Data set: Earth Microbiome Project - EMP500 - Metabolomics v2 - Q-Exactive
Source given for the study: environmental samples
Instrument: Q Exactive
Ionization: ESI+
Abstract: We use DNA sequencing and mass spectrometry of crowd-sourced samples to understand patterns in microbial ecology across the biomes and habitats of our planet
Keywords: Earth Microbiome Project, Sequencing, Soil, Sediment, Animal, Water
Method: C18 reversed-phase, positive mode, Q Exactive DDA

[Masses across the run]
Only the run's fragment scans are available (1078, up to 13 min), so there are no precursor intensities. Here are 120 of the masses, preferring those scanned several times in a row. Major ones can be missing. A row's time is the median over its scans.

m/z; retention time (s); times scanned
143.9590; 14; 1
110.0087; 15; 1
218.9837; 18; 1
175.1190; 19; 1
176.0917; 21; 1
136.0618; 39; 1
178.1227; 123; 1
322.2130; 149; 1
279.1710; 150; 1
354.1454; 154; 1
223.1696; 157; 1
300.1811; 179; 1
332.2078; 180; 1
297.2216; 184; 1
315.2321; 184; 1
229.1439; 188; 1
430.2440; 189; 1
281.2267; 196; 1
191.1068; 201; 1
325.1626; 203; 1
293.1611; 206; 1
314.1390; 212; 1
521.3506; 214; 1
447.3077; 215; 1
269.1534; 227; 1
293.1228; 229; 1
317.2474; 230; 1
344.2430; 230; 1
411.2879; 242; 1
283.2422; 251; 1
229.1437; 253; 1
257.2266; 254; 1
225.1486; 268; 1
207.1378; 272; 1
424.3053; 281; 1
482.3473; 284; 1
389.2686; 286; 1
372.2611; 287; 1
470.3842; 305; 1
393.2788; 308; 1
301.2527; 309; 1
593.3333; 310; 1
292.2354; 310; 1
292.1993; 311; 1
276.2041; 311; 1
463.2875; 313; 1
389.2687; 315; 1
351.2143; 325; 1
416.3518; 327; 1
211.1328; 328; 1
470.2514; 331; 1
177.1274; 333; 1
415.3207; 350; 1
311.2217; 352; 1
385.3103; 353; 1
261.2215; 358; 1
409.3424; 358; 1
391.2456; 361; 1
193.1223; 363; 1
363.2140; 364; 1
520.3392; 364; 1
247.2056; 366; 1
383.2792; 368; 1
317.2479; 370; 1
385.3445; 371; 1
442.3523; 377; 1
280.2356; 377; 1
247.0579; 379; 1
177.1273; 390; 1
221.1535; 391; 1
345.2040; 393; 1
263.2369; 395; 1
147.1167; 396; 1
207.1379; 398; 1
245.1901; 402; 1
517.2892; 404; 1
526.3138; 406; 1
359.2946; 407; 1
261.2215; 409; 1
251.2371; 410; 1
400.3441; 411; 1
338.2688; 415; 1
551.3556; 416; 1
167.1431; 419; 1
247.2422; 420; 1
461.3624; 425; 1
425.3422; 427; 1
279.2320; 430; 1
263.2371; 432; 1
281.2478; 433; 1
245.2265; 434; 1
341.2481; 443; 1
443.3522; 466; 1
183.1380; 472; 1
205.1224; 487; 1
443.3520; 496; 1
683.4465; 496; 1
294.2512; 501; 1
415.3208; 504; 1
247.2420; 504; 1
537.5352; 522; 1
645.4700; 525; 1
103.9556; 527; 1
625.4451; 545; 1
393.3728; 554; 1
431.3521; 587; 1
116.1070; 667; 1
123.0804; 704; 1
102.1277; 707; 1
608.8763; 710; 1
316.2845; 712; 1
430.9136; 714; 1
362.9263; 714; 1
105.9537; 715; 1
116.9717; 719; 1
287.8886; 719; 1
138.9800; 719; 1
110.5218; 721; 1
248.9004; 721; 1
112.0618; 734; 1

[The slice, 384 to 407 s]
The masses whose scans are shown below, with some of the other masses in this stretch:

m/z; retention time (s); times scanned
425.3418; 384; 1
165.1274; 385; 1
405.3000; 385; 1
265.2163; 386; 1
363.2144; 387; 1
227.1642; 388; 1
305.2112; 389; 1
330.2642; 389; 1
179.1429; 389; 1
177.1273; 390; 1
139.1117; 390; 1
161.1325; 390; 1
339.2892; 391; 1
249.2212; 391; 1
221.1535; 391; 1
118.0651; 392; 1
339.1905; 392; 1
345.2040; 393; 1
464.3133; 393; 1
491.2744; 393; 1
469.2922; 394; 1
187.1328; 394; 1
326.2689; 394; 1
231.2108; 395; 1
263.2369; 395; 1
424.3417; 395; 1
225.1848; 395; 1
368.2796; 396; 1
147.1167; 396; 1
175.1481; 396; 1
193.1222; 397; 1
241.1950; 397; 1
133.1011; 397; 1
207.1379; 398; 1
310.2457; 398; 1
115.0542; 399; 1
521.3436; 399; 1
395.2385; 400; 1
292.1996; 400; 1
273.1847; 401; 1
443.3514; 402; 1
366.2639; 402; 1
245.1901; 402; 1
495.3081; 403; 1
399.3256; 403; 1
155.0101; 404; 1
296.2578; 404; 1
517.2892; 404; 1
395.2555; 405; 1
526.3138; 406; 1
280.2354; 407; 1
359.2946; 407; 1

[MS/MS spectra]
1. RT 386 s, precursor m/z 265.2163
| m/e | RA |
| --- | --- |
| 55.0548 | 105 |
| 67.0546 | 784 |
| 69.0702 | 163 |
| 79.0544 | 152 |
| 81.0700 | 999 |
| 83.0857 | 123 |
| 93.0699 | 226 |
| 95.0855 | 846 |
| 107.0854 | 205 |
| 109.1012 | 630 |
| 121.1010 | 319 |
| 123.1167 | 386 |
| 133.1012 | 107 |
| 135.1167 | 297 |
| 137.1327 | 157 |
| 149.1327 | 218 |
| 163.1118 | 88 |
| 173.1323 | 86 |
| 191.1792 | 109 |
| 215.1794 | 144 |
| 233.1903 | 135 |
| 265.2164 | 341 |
Ion formula C17H29O2+; adduct and structure open. Estimated probability 1.00.
Assigned peaks:
- 265.2164 precursor
- 233.1903 C16H25O+ (CH4O lost)
- 215.1794 C16H23+
- 191.1792 C14H23+ (C3H6O2 lost)
- 163.1118 C11H15O+
- 149.1327 C11H17+
- 137.1327 C10H17+
- 123.1167 C9H15+
- 109.1012 C8H13+
- 107.0854 C8H11+
- 95.0855 C7H11+
- 93.0699 C7H9+
- 83.0857 C6H11+
- 81.0700 C6H9+
- 79.0544 C6H7+
- 69.0702 C5H9+
- 67.0546 C5H7+
- 55.0548 C4H7+

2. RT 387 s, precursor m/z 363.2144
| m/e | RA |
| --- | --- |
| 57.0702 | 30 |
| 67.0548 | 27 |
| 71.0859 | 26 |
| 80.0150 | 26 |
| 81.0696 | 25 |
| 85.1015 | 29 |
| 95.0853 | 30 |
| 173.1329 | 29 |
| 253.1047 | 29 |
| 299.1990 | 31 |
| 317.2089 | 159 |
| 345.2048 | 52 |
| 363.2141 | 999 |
Likely formula C19H32O5 ([M+Na]+, ion C19H32NaO5+). Estimated probability 0.96.
Assigned peaks:
- 363.2141 precursor
- 317.2089 C18H30NaO3+ (CH2O2 lost)
- 299.1990 C18H28NaO2+ (CH2O2 + H2O lost)
- 253.1047 C11H18NaO5+
- 173.1329 C13H17+
- 95.0853 C7H11+
- 85.1015 C6H13+
- 81.0696 C6H9+
- 71.0859 C5H11+
- 67.0548 C5H7+
- 57.0702 C4H9+

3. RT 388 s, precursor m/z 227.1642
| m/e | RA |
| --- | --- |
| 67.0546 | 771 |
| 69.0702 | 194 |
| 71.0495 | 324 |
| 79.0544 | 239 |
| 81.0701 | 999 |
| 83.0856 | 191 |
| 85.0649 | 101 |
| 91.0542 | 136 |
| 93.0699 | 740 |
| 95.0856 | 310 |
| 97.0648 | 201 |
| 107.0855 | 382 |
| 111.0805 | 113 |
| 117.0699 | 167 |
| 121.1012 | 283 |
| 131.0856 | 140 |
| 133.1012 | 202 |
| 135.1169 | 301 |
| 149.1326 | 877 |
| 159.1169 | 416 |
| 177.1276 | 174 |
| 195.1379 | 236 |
Ion formula C13H23O3+; adduct and structure open. Estimated probability 1.00. Likely class: Fatty Acyls.
Assigned peaks:
- 195.1379 C12H19O2+ (CH4O lost)
- 177.1276 C12H17O+
- 159.1169 C12H15+
- 149.1326 C11H17+ (C2H6O3 lost)
- 131.0856 C10H11+
- 117.0699 C9H9+
- 111.0805 C7H11O+
- 107.0855 C8H11+
- 97.0648 C6H9O+
- 95.0856 C7H11+
- 93.0699 C7H9+
- 91.0542 C7H7+
- 85.0649 C5H9O+
- 83.0856 C6H11+
- 81.0701 C6H9+
- 79.0544 C6H7+
- 71.0495 C4H7O+
- 69.0702 C5H9+
- 67.0546 C5H7+

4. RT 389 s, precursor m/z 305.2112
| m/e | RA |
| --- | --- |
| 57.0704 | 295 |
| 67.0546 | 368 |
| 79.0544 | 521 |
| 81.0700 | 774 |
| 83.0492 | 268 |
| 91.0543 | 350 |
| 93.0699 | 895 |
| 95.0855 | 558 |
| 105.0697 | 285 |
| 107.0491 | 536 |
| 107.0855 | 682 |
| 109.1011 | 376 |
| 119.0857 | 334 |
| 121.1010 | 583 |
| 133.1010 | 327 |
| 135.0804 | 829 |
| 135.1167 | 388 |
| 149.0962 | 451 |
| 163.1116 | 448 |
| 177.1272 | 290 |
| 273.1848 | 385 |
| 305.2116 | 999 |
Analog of 5-(1,2,4a,5-tetramethyl-7-oxo-3,4,8,8a-tetrahydro-2H-naphthalen-1-yl)-3-methylpentanoic acid (CC1=CC(=O)CC2C1(C)CCC(C)C2(C)CCC(C)CC(=O)O); mass difference -16.0313, -CH4. So [M+H]+ of C19H28O3. The formula is firmer than the structure.
Assigned peaks:
- 305.2116 precursor
- 177.1272 C12H17O+
- 163.1116 C11H15O+
- 149.0962 C10H13O+
- 135.0804 C9H11O+
- 119.0857 C9H11+
- 109.1011 C8H13+
- 107.0855 C8H11+
- 107.0491 C7H7O+
- 105.0697 C8H9+
- 95.0855 C7H11+
- 93.0699 C7H9+
- 91.0543 C7H7+
- 83.0492 C5H7O+
- 81.0700 C6H9+
- 79.0544 C6H7+
- 67.0546 C5H7+
- 57.0704 C4H9+

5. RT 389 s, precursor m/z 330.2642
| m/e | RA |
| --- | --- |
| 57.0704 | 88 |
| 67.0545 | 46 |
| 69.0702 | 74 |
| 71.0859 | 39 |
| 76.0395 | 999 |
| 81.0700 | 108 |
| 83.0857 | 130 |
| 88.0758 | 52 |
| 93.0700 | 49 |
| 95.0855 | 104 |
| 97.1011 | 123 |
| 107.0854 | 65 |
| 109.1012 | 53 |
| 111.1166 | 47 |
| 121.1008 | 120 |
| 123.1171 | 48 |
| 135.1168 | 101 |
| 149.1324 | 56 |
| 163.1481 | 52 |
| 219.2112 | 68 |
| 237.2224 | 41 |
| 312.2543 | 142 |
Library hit: 3-hydroxyhexadecanoyl glycine; C18H35NO4; [M+H]+; CCCCCCCCCCCCCC(O)CC(=O)NCC(=O)O. Chain, branch and double-bond positions are not determined.
Assigned peaks:
- 312.2543 C18H34NO3+ (H2O lost)
- 219.2112 C16H27+
- 163.1481 C12H19+
- 149.1324 C11H17+
- 123.1171 C9H15+
- 111.1166 C8H15+
- 109.1012 C8H13+
- 107.0854 C8H11+
- 97.1011 C7H13+
- 95.0855 C7H11+
- 93.0700 C7H9+
- 83.0857 C6H11+
- 81.0700 C6H9+
- 76.0395 C2H6NO2+
- 71.0859 C5H11+
- 69.0702 C5H9+
- 67.0545 C5H7+
- 57.0704 C4H9+

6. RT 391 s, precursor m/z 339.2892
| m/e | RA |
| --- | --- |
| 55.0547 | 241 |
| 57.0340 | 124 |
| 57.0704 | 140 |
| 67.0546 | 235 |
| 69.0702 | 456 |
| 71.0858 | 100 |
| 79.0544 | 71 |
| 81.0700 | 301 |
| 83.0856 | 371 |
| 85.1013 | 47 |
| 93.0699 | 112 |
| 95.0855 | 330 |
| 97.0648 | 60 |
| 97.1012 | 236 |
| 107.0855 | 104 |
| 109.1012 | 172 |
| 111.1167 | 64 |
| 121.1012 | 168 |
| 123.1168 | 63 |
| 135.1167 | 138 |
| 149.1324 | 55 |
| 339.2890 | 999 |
Ion formula C21H39O3+; adduct and structure open. Estimated probability 1.00. Likely class: Glycerolipids.
Assigned peaks:
- 339.2890 precursor
- 149.1324 C11H17+
- 123.1168 C9H15+
- 111.1167 C8H15+
- 109.1012 C8H13+
- 107.0855 C8H11+
- 97.1012 C7H13+
- 97.0648 C6H9O+
- 95.0855 C7H11+
- 93.0699 C7H9+
- 85.1013 C6H13+
- 83.0856 C6H11+
- 81.0700 C6H9+
- 79.0544 C6H7+
- 71.0858 C5H11+
- 69.0702 C5H9+
- 67.0546 C5H7+
- 57.0704 C4H9+
- 57.0340 C3H5O+
- 55.0547 C4H7+

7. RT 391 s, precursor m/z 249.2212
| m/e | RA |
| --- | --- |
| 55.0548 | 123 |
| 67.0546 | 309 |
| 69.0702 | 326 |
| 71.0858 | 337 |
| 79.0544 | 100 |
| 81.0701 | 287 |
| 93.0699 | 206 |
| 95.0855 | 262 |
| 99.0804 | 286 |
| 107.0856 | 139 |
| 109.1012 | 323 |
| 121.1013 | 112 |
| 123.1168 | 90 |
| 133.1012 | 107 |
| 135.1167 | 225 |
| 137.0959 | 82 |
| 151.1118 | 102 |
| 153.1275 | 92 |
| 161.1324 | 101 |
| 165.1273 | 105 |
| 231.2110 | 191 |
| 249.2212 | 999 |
Ion formula C17H29O+; adduct and structure open. Estimated probability 1.00.
Assigned peaks:
- 249.2212 precursor
- 231.2110 C17H27+ (H2O lost)
- 165.1273 C11H17O+ (C6H12 lost)
- 161.1324 C12H17+ (C5H12O lost)
- 153.1275 C10H17O+ (C7H12 lost)
- 151.1118 C10H15O+ (C7H14 lost)
- 137.0959 C9H13O+
- 123.1168 C9H15+
- 109.1012 C8H13+
- 107.0856 C8H11+
- 99.0804 C6H11O+
- 95.0855 C7H11+
- 93.0699 C7H9+
- 81.0701 C6H9+
- 79.0544 C6H7+
- 71.0858 C5H11+
- 69.0702 C5H9+
- 67.0546 C5H7+
- 55.0548 C4H7+

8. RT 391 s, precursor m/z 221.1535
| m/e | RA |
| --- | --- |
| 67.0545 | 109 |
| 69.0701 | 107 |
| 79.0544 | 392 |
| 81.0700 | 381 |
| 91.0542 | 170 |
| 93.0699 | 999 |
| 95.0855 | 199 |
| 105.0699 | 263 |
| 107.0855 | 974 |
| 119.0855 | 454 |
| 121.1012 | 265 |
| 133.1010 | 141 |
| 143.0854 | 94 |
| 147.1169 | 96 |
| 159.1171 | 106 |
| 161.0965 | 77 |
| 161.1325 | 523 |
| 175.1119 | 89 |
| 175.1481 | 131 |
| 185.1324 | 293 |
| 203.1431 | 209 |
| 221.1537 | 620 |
Ion formula C14H21O2+; adduct and structure open. Estimated probability 1.00.
Assigned peaks:
- 221.1537 precursor
- 203.1431 C14H19O+ (H2O lost)
- 185.1324 C14H17+ (2 H2O lost)
- 175.1481 C13H19+ (CH2O2 lost)
- 175.1119 C12H15O+ (C2H6O lost)
- 161.1325 C12H17+ (C2H4O2 lost)
- 161.0965 C11H13O+ (C3H8O lost)
- 159.1171 C12H15+ (C2H6O2 lost)
- 147.1169 C11H15+ (C3H6O2 lost)
- 143.0854 C11H11+
- 119.0855 C9H11+
- 107.0855 C8H11+
- 105.0699 C8H9+
- 95.0855 C7H11+
- 93.0699 C7H9+
- 91.0542 C7H7+
- 81.0700 C6H9+
- 79.0544 C6H7+
- 69.0701 C5H9+
- 67.0545 C5H7+

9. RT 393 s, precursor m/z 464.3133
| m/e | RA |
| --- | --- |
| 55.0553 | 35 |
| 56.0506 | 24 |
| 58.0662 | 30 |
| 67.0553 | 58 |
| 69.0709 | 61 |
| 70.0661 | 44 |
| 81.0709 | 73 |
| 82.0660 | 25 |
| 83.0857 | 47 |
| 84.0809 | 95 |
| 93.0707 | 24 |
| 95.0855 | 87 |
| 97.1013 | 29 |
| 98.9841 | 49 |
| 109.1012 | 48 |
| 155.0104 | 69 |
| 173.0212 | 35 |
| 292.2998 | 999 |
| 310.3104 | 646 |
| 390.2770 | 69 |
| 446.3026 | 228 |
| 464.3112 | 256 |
Likely formula C23H46NO6P ([M+H]+, ion C23H47NO6P+). Estimated probability 0.97. Likely class: Glycerophospholipids.
Assigned peaks:
- 464.3112 precursor
- 446.3026 C23H45NO5P+ (H2O lost)
- 390.2770 C20H41NO4P+ (C3H6O2 lost)
- 310.3104 C20H40NO+
- 292.2998 C20H38N+
- 155.0104 C3H8O5P+
- 109.1012 C8H13+
- 98.9841 H4O4P+
- 95.0855 C7H11+
- 84.0809 C5H10N+
- 83.0857 C6H11+
- 81.0709 C6H9+
- 70.0661 C4H8N+
Chance of each structure for C23H46NO6P [M+H]+:
- CCCCCC=CCC=CCCCCCCCCNCCOP(=O)(O)OCC(O)CO (in silico): 13%
- not listed: 87%

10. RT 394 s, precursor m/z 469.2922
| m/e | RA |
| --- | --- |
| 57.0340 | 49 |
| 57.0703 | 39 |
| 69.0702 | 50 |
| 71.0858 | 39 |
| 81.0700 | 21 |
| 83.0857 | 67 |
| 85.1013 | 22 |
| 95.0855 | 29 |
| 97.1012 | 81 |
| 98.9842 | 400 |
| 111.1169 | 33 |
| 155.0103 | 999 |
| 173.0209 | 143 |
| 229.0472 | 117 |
Lipid LPG O-16:1 (C22H45O8P, [M+H]+); chains and positions are not fixed. Estimated probability 0.93.
Assigned peaks:
- 229.0472 C6H14O7P+
- 173.0209 C3H10O6P+
- 155.0103 C3H8O5P+
- 98.9842 H4O4P+
- 97.1012 C7H13+
- 83.0857 C6H11+
- 69.0702 C5H9+
- 57.0340 C3H5O+

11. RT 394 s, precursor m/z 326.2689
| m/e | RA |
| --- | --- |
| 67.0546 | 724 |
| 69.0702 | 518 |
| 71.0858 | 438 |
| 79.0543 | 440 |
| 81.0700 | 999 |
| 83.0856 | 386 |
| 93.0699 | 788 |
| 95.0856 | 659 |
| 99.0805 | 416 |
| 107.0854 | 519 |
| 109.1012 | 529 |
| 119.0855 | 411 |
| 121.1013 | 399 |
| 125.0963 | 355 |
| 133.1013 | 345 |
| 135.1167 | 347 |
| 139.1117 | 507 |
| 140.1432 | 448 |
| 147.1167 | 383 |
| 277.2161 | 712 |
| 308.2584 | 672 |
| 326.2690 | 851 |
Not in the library, but it fragments like FA 18:2;O offset by +29.0265 = +CH3N. Ion C19H36NO3+, neutral C19H35NO3. Treat the relationship as a lead only.
Assigned peaks:
- 326.2690 precursor
- 308.2584 C19H34NO2+ (H2O lost)
- 147.1167 C11H15+
- 140.1432 C9H18N+
- 139.1117 C9H15O+
- 125.0963 C8H13O+
- 119.0855 C9H11+
- 109.1012 C8H13+
- 107.0854 C8H11+
- 99.0805 C6H11O+
- 95.0856 C7H11+
- 93.0699 C7H9+
- 83.0856 C6H11+
- 81.0700 C6H9+
- 79.0543 C6H7+
- 71.0858 C5H11+
- 69.0702 C5H9+
- 67.0546 C5H7+

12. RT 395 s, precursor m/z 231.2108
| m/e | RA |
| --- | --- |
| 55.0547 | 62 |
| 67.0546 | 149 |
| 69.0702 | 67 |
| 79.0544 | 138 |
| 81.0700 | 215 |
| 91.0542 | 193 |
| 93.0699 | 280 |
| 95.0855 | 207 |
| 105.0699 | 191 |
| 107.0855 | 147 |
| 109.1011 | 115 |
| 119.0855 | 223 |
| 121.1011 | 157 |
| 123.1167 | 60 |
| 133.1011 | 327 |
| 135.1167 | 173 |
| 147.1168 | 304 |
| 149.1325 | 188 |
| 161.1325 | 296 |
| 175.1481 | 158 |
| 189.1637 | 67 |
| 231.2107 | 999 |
Ion formula C17H27+; adduct and structure open. Estimated probability 1.00.
Assigned peaks:
- 231.2107 precursor
- 189.1637 C14H21+ (C3H6 lost)
- 175.1481 C13H19+ (C4H8 lost)
- 161.1325 C12H17+ (C5H10 lost)
- 149.1325 C11H17+ (C6H10 lost)
- 147.1168 C11H15+ (C6H12 lost)
- 123.1167 C9H15+
- 119.0855 C9H11+
- 109.1011 C8H13+
- 107.0855 C8H11+
- 105.0699 C8H9+
- 95.0855 C7H11+
- 93.0699 C7H9+
- 91.0542 C7H7+
- 81.0700 C6H9+
- 79.0544 C6H7+
- 69.0702 C5H9+
- 67.0546 C5H7+
- 55.0547 C4H7+

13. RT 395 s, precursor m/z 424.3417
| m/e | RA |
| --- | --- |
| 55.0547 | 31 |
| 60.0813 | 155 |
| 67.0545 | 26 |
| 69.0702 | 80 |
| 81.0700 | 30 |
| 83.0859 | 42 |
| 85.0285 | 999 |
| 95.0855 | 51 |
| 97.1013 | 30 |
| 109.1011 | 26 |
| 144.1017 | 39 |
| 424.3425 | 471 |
Ion formula C25H46NO4+; adduct and structure open. Estimated probability 1.00. Likely class: Fatty Acyls.
Assigned peaks:
- 424.3425 precursor
- 95.0855 C7H11+
- 85.0285 C4H5O2+
- 83.0859 C6H11+
- 69.0702 C5H9+
- 60.0813 C3H10N+

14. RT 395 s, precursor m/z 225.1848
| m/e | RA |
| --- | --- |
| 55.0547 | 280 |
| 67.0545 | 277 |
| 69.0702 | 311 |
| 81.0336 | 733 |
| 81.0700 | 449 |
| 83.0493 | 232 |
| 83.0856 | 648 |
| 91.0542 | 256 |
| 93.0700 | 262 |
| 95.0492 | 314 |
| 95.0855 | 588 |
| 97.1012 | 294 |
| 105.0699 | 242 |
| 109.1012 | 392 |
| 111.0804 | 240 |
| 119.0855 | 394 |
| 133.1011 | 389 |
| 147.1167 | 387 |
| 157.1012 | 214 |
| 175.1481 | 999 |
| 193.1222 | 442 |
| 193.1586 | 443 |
Ion formula C14H25O2+; adduct and structure open. Estimated probability 0.98.
Assigned peaks:
- 193.1586 C13H21O+ (CH4O lost)
- 175.1481 C13H19+
- 147.1167 C11H15+
- 119.0855 C9H11+
- 111.0804 C7H11O+
- 109.1012 C8H13+
- 105.0699 C8H9+
- 97.1012 C7H13+
- 95.0855 C7H11+
- 95.0492 C6H7O+
- 93.0700 C7H9+
- 91.0542 C7H7+
- 83.0856 C6H11+
- 83.0493 C5H7O+
- 81.0700 C6H9+
- 81.0336 C5H5O+
- 69.0702 C5H9+
- 67.0545 C5H7+
- 55.0547 C4H7+

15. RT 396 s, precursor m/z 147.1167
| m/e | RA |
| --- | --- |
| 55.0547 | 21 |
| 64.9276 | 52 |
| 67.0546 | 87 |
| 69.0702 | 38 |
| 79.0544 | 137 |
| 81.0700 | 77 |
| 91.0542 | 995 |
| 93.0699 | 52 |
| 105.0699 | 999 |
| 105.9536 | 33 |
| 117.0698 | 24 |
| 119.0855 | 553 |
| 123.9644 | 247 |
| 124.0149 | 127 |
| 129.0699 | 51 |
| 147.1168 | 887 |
Ion formula C11H15+; adduct and structure open. Estimated probability 1.00.
Assigned peaks:
- 147.1168 precursor
- 119.0855 C9H11+ (C2H4 lost)
- 105.0699 C8H9+ (C3H6 lost)
- 93.0699 C7H9+ (C4H6 lost)
- 91.0542 C7H7+ (C4H8 lost)
- 81.0700 C6H9+ (C5H6 lost)
- 79.0544 C6H7+ (C5H8 lost)
- 67.0546 C5H7+ (C6H8 lost)

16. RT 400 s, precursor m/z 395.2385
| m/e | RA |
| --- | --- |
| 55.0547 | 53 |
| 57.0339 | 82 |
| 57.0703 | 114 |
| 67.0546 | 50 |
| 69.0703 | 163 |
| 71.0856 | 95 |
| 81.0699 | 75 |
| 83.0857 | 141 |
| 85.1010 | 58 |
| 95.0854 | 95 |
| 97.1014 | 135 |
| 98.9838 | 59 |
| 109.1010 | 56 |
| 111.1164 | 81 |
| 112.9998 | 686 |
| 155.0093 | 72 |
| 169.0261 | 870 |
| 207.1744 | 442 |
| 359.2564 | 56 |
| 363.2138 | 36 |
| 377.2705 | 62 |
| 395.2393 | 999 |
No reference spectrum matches. No formula scored well. Fragments with one fitting formula: 111.1164 C8H15+, 109.1010 C8H13+, 97.1014 C7H13+, 95.0854 C7H11+, 85.1010 C6H13+, 83.0857 C6H11+, 81.0699 C6H9+, 71.0856 C5H11+, 69.0703 C5H9+, 67.0546 C5H7+, 57.0703 C4H9+, 57.0339 C3H5O+, 55.0547 C4H7+.

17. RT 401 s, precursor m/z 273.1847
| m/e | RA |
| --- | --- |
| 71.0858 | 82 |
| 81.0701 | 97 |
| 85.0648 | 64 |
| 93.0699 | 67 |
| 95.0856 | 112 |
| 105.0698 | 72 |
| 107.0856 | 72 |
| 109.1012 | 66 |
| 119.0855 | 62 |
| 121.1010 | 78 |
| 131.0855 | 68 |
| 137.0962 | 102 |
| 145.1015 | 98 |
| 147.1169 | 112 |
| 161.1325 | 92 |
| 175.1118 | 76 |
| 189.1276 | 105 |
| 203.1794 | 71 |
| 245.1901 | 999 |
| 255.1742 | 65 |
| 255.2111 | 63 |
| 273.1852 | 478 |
Ion formula C18H25O2+; adduct and structure open. Estimated probability 1.00.
Assigned peaks:
- 273.1852 precursor
- 255.1742 C18H23O+ (H2O lost)
- 245.1901 C17H25O+ (CO lost)
- 203.1794 C15H23+ (C3H2O2 lost)
- 189.1276 C13H17O+ (C5H8O lost)
- 175.1118 C12H15O+ (C6H10O lost)
- 161.1325 C12H17+
- 147.1169 C11H15+
- 145.1015 C11H13+
- 137.0962 C9H13O+
- 131.0855 C10H11+
- 119.0855 C9H11+
- 109.1012 C8H13+
- 107.0856 C8H11+
- 105.0698 C8H9+
- 95.0856 C7H11+
- 93.0699 C7H9+
- 85.0648 C5H9O+
- 81.0701 C6H9+
- 71.0858 C5H11+

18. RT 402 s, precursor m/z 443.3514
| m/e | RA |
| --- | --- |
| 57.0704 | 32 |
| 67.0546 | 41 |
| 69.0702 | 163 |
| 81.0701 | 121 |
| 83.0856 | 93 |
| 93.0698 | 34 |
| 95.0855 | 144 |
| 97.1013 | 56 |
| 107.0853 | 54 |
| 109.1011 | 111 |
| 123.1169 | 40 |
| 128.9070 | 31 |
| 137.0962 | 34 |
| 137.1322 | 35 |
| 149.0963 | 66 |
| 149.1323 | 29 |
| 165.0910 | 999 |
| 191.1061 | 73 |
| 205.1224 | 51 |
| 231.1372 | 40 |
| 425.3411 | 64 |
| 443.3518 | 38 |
Ion formula C29H47O3+; adduct and structure open. Estimated probability 1.00. Likely class: Prenol lipids.
Assigned peaks:
- 443.3518 precursor
- 425.3411 C29H45O2+ (H2O lost)
- 231.1372 C15H19O2+
- 205.1224 C13H17O2+
- 191.1061 C12H15O2+
- 165.0910 C10H13O2+
- 149.0963 C10H13O+
- 123.1169 C9H15+
- 109.1011 C8H13+
- 107.0853 C8H11+
- 97.1013 C7H13+
- 95.0855 C7H11+
- 83.0856 C6H11+
- 81.0701 C6H9+
- 69.0702 C5H9+
- 67.0546 C5H7+

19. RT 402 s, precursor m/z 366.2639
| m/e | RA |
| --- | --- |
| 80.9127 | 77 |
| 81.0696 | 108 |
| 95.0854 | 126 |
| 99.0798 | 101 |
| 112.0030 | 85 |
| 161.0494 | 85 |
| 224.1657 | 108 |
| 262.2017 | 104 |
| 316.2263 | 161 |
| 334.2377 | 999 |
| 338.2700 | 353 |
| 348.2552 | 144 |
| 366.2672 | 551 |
Ion formula C21H36NO4+; adduct and structure open. Estimated probability 0.99.
Assigned peaks:
- 366.2672 precursor
- 338.2700 C20H36NO3+ (CO lost)
- 334.2377 C20H32NO3+ (CH4O lost)
- 316.2263 C20H30NO2+
- 262.2017 C13H28NO4+
- 112.0030 C4H2NO3+
- 99.0798 C6H11O+
- 95.0854 C7H11+
- 81.0696 C6H9+
Chance of each structure for C21H35NO4 [M+H]+:
- CCCCCC(=O)C=CC1CCCC(=O)N1CCCCCCC(=O)OC: 11%
- CCCCCCCNC1=C(C(=O)CCC)C(=O)C(C(=O)OC)C(C)(C)C1: 5%
- not listed: 84%

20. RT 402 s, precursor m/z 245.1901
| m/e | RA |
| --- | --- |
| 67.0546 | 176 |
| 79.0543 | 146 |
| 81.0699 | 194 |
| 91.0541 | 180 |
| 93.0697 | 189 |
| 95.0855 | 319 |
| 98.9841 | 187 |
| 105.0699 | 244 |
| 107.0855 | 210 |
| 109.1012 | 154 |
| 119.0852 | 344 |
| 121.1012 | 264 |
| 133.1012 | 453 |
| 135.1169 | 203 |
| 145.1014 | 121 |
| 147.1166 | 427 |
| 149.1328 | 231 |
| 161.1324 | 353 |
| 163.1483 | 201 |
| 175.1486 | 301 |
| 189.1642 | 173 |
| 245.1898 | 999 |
Ion formula C17H25O+; adduct and structure open. Estimated probability 1.00.
Assigned peaks:
- 245.1898 precursor
- 189.1642 C14H21+ (C3H4O lost)
- 175.1486 C13H19+ (C4H6O lost)
- 163.1483 C12H19+ (C5H6O lost)
- 161.1324 C12H17+ (C5H8O lost)
- 149.1328 C11H17+ (C6H8O lost)
- 147.1166 C11H15+ (C6H10O lost)
- 145.1014 C11H13+
- 119.0852 C9H11+
- 109.1012 C8H13+
- 107.0855 C8H11+
- 105.0699 C8H9+
- 95.0855 C7H11+
- 93.0697 C7H9+
- 91.0541 C7H7+
- 81.0699 C6H9+
- 79.0543 C6H7+
- 67.0546 C5H7+

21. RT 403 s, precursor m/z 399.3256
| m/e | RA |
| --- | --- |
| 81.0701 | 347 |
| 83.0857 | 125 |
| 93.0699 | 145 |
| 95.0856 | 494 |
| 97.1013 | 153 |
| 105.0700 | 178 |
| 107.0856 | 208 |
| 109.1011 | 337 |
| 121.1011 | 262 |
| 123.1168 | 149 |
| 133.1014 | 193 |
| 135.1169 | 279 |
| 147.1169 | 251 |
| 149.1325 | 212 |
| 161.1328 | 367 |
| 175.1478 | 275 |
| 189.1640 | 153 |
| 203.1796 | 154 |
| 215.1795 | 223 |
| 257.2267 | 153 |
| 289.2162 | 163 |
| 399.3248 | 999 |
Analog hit: ChenoDeoxyCholic acid | CC(CCC(=O)O)C1CCC2C3C(O)CC4CC(O)CCC4(C)C3CCC12C | [M+H-2H2O]+ | delta +42.0470 | +C3H6. Ion formula C27H43O2+. The link is tentative.
Assigned peaks:
- 399.3248 precursor
- 289.2162 C19H29O2+
- 257.2267 C19H29+
- 215.1795 C16H23+
- 203.1796 C15H23+
- 189.1640 C14H21+
- 175.1478 C13H19+
- 161.1328 C12H17+
- 149.1325 C11H17+
- 147.1169 C11H15+
- 123.1168 C9H15+
- 109.1011 C8H13+
- 107.0856 C8H11+
- 105.0700 C8H9+
- 97.1013 C7H13+
- 95.0856 C7H11+
- 93.0699 C7H9+
- 83.0857 C6H11+
- 81.0701 C6H9+

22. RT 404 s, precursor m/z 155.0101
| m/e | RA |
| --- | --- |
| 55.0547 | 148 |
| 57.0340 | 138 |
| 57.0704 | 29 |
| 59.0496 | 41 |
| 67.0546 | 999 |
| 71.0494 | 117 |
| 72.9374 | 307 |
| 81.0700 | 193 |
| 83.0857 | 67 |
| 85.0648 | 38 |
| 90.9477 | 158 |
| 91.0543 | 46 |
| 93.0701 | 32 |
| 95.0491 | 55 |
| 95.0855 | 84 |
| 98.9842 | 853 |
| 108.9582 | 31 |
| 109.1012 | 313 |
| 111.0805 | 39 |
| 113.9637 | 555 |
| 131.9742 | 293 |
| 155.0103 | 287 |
Ion formula C3H8O5P+; adduct and structure open. Some main peaks are unassigned, so the spectrum may be mixed.

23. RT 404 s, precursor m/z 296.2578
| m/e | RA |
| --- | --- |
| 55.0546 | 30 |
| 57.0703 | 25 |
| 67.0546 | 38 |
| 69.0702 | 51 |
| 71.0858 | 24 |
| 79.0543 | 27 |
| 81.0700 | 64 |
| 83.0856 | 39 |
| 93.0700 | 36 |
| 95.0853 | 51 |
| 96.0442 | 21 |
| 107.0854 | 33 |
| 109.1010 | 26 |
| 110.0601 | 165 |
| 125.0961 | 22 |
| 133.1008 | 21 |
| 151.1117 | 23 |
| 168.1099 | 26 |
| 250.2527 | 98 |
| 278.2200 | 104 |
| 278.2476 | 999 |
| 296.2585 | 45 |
Ion formula C18H34NO2+; adduct and structure open. Estimated probability 0.99.
Assigned peaks:
- 296.2585 precursor
- 278.2476 C18H32NO+ (H2O lost)
- 250.2527 C17H32N+ (CH2O2 lost)
- 110.0601 C6H8NO+
- 95.0853 C7H11+
- 81.0700 C6H9+
- 69.0702 C5H9+

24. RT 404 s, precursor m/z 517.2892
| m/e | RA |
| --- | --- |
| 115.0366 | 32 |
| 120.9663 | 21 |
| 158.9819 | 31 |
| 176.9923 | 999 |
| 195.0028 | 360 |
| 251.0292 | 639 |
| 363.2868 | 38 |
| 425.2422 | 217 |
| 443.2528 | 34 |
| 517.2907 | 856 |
A weak lead: LPG O-18:2, C24H47O8P, [M+Na]+. Estimated probability 0.66.
Assigned peaks:
- 517.2907 precursor
- 425.2422 C21H39NaO5P+ (C3H8O3 lost)
- 251.0292 C6H13NaO7P+
- 195.0028 C3H9NaO6P+
- 176.9923 C3H7NaO5P+

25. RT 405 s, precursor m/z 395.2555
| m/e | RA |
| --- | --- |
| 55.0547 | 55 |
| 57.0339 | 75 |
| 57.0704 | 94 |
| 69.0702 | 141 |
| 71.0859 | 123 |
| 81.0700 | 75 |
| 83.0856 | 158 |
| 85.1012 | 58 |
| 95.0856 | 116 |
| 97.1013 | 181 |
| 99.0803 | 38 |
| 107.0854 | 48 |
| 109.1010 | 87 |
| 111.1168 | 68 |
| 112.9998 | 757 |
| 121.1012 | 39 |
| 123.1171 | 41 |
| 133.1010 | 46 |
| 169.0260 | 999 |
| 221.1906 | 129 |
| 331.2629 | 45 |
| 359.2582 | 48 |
Ion formula C24H36NaO3+; adduct and structure open. Another ion of the same compound would help confirm this. Estimated probability 0.94.
Assigned peaks:
- 359.2582 C23H35O3+ (CHNa lost)
- 331.2629 C22H35O2+ (C2HNaO lost)
- 221.1906 C15H25O+
- 169.0260 C9H6NaO2+
- 123.1171 C9H15+
- 111.1168 C8H15+
- 109.1010 C8H13+
- 107.0854 C8H11+
- 97.1013 C7H13+
- 95.0856 C7H11+
- 85.1012 C6H13+
- 83.0856 C6H11+
- 81.0700 C6H9+
- 71.0859 C5H11+
- 69.0702 C5H9+
- 57.0704 C4H9+
- 57.0339 C3H5O+
- 55.0547 C4H7+

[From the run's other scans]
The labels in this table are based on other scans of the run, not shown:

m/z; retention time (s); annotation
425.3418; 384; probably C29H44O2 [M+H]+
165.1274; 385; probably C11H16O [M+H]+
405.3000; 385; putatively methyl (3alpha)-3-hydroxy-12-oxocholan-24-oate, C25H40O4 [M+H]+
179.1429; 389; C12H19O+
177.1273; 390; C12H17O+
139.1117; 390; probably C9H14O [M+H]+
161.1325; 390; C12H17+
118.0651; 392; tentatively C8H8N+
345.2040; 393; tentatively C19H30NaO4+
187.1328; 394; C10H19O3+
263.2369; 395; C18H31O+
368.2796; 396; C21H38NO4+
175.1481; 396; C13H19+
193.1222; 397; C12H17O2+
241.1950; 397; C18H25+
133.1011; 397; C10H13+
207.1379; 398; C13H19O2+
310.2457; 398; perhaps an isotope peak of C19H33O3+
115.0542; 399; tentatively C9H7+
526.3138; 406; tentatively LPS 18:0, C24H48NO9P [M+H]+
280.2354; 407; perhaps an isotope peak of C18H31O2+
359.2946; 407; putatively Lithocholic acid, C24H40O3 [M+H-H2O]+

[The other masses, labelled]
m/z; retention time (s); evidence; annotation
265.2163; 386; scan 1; C17H29O2+
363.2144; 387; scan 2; probably C19H32O5 [M+Na]+
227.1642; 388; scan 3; C13H23O3+
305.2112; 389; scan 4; probably C19H28O3 [M+H]+
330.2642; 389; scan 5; putatively 3-hydroxyhexadecanoyl glycine or an isomer, C18H35NO4 [M+H]+
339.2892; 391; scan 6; C21H39O3+
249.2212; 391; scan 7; C17H29O+
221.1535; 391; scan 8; C14H21O2+
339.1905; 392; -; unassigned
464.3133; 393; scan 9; probably C23H46NO6P [M+H]+
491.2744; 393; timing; probably [M+Na]+ of the molecule that gives 469.2922 (LPG O-16:1)
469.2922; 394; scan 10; LPG O-16:1, C22H45O8P [M+H]+
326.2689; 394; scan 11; C19H36NO3+
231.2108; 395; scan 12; C17H27+
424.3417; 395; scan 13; C25H46NO4+
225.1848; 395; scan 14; C14H25O2+
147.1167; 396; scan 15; C11H15+
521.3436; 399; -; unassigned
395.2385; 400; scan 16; unassigned
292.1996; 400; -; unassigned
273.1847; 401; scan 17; C18H25O2+
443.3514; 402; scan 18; C29H47O3+
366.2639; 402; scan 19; C21H36NO4+
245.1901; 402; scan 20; C17H25O+
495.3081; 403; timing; probably [M+H]+ of the molecule that gives 517.2892 (tentatively LPG O-18:2)
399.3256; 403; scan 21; C27H43O2+
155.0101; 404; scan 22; probably C3H8O5P+ (the spectrum may be mixed)
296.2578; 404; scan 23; C18H34NO2+
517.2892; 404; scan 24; tentatively LPG O-18:2, C24H47O8P [M+Na]+
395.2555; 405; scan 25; probably C24H36NaO3+

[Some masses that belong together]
- At 394 s, 2 masses probably come from one molecule, LPG O-16:1 (C22H45O8P): 469.2922 [M+H]+ and 491.2744 [M+Na]+.
- At 404 s, 2 masses probably come from one molecule, tentatively LPG O-18:2 (C24H47O8P): 517.2892 [M+Na]+ and 495.3081 [M+H]+.